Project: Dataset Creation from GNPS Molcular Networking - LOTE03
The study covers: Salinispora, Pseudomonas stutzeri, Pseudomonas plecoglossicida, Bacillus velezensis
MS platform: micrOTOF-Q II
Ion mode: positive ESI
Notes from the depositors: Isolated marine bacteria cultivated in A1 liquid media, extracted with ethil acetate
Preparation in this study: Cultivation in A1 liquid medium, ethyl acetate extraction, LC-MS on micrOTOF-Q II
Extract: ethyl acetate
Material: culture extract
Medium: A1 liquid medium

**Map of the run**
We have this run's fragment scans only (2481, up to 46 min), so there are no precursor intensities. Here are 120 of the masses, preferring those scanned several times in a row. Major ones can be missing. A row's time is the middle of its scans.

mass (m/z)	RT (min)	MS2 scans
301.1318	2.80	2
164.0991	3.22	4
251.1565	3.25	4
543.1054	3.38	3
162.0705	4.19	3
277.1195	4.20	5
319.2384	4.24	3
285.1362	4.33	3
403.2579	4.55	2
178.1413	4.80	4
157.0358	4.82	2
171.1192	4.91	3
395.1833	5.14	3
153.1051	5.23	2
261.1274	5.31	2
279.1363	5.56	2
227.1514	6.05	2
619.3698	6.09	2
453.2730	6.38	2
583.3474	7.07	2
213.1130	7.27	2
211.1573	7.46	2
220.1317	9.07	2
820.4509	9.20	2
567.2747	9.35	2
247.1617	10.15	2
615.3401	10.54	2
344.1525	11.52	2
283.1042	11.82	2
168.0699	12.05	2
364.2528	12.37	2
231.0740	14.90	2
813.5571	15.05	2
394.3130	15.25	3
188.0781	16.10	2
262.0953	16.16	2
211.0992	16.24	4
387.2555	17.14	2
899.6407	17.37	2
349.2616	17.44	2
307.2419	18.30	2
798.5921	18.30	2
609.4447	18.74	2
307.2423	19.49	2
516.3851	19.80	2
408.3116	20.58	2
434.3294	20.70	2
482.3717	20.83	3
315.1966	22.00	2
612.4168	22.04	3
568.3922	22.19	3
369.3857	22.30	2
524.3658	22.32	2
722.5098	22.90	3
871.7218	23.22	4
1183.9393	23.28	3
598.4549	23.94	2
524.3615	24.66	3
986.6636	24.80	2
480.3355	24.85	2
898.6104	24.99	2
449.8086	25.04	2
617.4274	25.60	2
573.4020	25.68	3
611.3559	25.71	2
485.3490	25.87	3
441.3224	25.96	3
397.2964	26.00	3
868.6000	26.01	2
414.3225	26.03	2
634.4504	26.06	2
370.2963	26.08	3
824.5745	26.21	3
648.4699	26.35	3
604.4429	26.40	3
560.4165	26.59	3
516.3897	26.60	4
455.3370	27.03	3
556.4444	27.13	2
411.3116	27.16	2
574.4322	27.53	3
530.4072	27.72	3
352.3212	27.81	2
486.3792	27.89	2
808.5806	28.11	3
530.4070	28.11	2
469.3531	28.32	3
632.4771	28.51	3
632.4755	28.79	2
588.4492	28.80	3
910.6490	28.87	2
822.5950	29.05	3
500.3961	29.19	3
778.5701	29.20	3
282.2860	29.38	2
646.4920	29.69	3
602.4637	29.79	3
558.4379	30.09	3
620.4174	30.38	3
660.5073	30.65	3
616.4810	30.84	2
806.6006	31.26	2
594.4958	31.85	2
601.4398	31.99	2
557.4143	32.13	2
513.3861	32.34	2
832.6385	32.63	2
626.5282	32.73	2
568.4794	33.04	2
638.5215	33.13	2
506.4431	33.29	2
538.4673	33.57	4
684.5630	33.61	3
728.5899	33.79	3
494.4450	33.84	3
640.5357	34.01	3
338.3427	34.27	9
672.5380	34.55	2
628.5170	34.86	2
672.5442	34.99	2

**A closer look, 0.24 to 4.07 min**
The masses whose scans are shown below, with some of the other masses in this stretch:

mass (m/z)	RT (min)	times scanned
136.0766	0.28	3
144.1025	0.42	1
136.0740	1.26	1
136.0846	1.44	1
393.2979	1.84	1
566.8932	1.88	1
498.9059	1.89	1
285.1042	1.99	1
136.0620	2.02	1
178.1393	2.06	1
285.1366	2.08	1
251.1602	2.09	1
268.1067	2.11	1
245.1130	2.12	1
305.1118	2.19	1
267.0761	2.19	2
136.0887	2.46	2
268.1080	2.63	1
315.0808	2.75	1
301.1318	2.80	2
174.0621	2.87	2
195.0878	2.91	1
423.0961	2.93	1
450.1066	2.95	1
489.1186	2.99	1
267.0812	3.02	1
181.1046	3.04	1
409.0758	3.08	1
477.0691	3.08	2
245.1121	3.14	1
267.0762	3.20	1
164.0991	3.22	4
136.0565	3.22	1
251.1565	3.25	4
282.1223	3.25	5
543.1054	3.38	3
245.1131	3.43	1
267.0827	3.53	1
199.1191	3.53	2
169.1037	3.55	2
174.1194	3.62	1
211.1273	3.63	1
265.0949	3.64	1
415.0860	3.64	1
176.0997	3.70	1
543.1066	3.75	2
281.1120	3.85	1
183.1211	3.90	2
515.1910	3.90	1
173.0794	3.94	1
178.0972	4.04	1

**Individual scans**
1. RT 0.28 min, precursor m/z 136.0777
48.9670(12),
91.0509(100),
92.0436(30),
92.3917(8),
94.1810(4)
Composition C8H10NO+; not identified further. This scan alone may not settle the call. Some main peaks are unassigned, so the spectrum may be mixed.

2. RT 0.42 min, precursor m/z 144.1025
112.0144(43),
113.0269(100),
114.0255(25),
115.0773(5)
Composition C7H14NO2+; not identified further. Some main peaks are unassigned, so the spectrum may be mixed.

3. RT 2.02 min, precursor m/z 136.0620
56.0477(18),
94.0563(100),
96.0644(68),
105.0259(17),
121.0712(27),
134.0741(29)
Ion formula probably C5H6N5+. This scan alone may not settle the call. Some main peaks are unassigned, so the spectrum may be mixed.

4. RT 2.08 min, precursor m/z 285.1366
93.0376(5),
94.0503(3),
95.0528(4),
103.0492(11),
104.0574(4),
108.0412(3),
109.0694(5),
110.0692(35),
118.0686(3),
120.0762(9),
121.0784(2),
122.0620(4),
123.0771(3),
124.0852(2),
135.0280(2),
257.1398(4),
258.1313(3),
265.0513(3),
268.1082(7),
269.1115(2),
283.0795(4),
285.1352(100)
Mass differences fit NH3 to 268.1082, CO to 257.1398.

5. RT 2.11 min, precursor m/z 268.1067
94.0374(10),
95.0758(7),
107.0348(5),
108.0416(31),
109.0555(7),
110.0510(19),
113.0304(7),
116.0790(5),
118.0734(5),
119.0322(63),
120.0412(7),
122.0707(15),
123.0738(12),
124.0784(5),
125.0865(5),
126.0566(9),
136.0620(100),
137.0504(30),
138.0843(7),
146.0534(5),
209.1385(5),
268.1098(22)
C10H14N5O4+; most likely C10H13N5O4 as [M+H]+. No structure assigned.
Peaks:
- 122.0707: C6H8N3+ loss of C4H6N2O4
- 126.0566: C6H8NO2+ loss of C4H6N4O2
- 136.0620: C5H6N5+ loss of C5H8O4
Possible structures for C10H13N5O4 [M+H]+ (probability):
- Adenosine, Nc1ncnc2c1ncn2C1OC(CO)C(O)C1O (0.22)
- 2-(hydroxymethyl)-5-(2-imino-1H-purin-9-yl)oxolane-3,4-diol, N=c1nc2c(c[nH]1)ncn2C1OC(CO)C(O)C1O (0.04)
- other (0.74)

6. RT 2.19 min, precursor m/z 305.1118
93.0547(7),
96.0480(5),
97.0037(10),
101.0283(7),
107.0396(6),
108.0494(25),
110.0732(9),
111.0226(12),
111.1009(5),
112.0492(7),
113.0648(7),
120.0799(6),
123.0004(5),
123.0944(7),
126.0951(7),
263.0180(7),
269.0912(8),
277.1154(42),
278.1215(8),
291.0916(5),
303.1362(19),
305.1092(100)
Mass differences fit CO to 277.1154, 2 H2O to 269.0912.

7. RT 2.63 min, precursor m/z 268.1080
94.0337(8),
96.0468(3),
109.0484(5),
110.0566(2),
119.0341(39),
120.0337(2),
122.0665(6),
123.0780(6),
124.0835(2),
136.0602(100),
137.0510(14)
C10H14N5O4+; most likely C10H13N5O4 as [M+H]+. No structure assigned.

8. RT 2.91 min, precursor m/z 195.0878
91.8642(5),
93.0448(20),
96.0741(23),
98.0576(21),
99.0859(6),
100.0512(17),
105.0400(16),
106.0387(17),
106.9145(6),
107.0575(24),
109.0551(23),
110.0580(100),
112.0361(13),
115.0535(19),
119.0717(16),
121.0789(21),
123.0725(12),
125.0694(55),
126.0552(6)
Ranked ion formulas (unconfirmed): C8H11N4O2+ 0.50. Top candidate: [M+H]+ of C8H10N4O2. Assuming C8H11N4O2+: peaks explained: 126.0552 C6H8NO2+, 125.0694 C6H9N2O+, 106.0387 C5H4N3+, 100.0512 C3H6N3O+, 93.0448 C5H5N2+.

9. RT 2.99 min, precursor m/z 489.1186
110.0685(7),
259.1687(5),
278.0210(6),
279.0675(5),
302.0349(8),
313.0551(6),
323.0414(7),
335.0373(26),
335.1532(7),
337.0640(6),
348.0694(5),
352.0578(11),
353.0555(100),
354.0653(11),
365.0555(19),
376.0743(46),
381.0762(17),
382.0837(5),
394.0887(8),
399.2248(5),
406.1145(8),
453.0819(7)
Ranked ion formulas (unconfirmed): C19H25N2O11S+ 0.12.

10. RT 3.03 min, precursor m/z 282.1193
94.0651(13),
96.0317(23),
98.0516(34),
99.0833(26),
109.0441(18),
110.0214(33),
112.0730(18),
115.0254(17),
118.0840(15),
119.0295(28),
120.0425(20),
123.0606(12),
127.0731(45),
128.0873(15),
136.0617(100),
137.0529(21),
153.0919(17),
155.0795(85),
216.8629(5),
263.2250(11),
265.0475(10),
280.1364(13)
C11H16N5O4+; most likely C11H15N5O4 as [M+H]+. No structure assigned. This scan alone may not settle the call.
Peaks:
- 94.0651: C6H8N+ loss of C5H8N4O4
- 136.0617: C5H6N5+ loss of C6H10O4

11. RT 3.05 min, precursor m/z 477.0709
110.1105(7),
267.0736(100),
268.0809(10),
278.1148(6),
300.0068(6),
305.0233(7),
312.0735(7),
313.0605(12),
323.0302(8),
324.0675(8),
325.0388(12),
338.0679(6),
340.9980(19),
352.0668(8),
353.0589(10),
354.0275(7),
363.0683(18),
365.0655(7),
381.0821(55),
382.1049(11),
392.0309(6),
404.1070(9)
Ranked ion formulas (unconfirmed): C18H23O11P2+ 0.34.

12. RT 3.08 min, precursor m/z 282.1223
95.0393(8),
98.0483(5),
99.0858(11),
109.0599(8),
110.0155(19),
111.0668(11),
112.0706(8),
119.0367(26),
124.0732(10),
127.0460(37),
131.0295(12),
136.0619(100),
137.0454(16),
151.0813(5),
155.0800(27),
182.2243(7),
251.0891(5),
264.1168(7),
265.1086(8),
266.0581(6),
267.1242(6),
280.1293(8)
C11H16N5O4+; most likely C11H15N5O4 as [M+H]+. No structure assigned. This scan alone may not settle the call.
Peaks:
- 109.0599: C2H9N2O3+ loss of C9H7N3O
- 111.0668: C4H7N4+ loss of C7H9NO4
- 136.0619: C5H6N5+ loss of C6H10O4
- 137.0454: C5H5N4O+ loss of C6H11NO3

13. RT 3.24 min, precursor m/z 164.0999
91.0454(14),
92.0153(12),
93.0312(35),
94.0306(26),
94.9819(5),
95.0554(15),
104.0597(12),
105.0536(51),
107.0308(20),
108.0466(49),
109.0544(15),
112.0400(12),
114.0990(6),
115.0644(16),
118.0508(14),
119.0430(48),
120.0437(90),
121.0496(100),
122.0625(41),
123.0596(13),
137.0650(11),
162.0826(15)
No annotation.

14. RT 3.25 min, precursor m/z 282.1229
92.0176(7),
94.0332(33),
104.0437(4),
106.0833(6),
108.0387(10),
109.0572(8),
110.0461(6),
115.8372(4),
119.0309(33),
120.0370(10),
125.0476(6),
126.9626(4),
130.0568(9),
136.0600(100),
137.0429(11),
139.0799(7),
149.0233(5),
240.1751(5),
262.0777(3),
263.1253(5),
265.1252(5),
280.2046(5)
C11H16N5O4+; most likely C11H15N5O4 as [M+H]+. No structure assigned. This scan alone may not settle the call.
Peaks:
- 149.0233: C8H5O3+ loss of C3H11N5O

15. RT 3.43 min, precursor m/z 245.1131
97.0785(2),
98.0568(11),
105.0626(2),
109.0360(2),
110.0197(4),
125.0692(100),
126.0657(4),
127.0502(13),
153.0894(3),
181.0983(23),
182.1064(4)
Mass differences fit CH2O2 + H2O to 181.0983. Ranked ion formulas (unconfirmed): C10H17N2O5+ 0.21.

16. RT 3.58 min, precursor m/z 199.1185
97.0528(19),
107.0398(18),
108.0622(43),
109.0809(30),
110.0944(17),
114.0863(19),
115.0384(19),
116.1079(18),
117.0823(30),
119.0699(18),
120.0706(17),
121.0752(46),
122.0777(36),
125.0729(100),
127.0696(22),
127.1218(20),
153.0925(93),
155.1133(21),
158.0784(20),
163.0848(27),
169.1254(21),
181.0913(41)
By mass alone: 127.1218 C7H15N2+.

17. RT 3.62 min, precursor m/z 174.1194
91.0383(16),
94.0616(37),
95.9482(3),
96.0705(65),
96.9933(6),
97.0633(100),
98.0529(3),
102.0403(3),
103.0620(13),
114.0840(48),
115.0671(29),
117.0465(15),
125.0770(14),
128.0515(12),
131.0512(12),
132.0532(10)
Mass differences fit C6H6 to 96.0705.

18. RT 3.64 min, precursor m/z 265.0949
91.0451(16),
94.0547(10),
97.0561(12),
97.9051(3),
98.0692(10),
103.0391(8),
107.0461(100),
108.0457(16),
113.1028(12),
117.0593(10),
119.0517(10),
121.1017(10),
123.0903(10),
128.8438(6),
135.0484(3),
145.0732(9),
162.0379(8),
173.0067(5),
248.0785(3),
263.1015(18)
Ion formula probably C11H13N4O4+. Another ion of the same compound would help confirm this.
Peaks:
- 103.0391: C4H7O3+ loss of C7H6N4O
- 107.0461: C2H7N2O3+ loss of C9H6N2O
- 108.0457: C6H6NO+ loss of C5H7N3O3
- 121.1017: C9H13+ loss of C2N4O4
- 123.0903: C7H11N2+ loss of C4H2N2O4
- 145.0732: C4H9N4O2+ loss of C7H4O2

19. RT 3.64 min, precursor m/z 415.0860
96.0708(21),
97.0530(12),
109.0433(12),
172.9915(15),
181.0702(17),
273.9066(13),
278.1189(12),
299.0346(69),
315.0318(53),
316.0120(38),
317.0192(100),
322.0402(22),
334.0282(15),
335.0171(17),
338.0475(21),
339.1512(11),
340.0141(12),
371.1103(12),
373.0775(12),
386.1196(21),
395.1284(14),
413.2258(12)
Mass differences fit C2H2O to 373.0775. Ranked ion formulas (unconfirmed): C11H20N4O11P+ 0.10.

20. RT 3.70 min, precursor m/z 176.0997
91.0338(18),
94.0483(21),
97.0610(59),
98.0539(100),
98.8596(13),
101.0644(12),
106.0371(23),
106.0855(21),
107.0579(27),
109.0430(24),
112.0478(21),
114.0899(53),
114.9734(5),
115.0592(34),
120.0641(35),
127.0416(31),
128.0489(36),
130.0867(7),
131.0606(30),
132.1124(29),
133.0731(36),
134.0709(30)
By mass alone: 120.0641 C4H10NO3+, 106.0855 C4H12NO2+.

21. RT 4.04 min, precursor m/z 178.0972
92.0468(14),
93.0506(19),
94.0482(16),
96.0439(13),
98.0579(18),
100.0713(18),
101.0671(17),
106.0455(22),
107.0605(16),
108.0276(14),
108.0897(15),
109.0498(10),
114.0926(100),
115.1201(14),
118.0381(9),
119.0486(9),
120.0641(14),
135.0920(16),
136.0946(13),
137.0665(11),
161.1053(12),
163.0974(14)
Mass differences fit HNCO to 135.0920.

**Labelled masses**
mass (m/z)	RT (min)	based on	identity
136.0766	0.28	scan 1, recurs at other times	probably C8H10NO+ (the spectrum may be mixed) (perhaps background, or a peak's tail)
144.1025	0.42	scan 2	probably C7H14NO2+ (the spectrum may be mixed)
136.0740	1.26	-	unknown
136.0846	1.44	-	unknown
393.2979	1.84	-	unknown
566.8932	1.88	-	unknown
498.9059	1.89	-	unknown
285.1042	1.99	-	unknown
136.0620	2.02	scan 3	tentatively C5H6N5+ (the spectrum may be mixed)
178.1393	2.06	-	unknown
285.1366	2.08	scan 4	unknown
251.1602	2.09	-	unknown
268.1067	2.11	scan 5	probably C10H13N5O4 [M+H]+
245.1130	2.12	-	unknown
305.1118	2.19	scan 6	unknown
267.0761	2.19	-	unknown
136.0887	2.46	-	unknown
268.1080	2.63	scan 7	probably C10H13N5O4 [M+H]+
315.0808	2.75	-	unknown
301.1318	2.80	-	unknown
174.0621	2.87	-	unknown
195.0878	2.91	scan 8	unknown
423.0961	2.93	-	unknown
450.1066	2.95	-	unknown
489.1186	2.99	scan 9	unknown
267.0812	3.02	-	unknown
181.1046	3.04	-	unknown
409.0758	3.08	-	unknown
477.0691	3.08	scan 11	unknown
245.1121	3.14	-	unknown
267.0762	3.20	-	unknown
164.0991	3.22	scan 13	unknown
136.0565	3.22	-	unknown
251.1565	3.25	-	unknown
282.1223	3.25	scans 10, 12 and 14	probably C11H15N5O4 [M+H]+
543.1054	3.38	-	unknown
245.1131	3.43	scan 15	unknown
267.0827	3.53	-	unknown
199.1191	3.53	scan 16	unknown
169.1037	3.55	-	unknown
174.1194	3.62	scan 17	unknown
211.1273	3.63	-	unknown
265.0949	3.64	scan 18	tentatively C11H13N4O4+
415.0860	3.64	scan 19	unknown
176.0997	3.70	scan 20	unknown
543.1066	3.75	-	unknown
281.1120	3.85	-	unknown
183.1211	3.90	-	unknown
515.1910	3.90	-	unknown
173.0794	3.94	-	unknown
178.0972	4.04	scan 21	unknown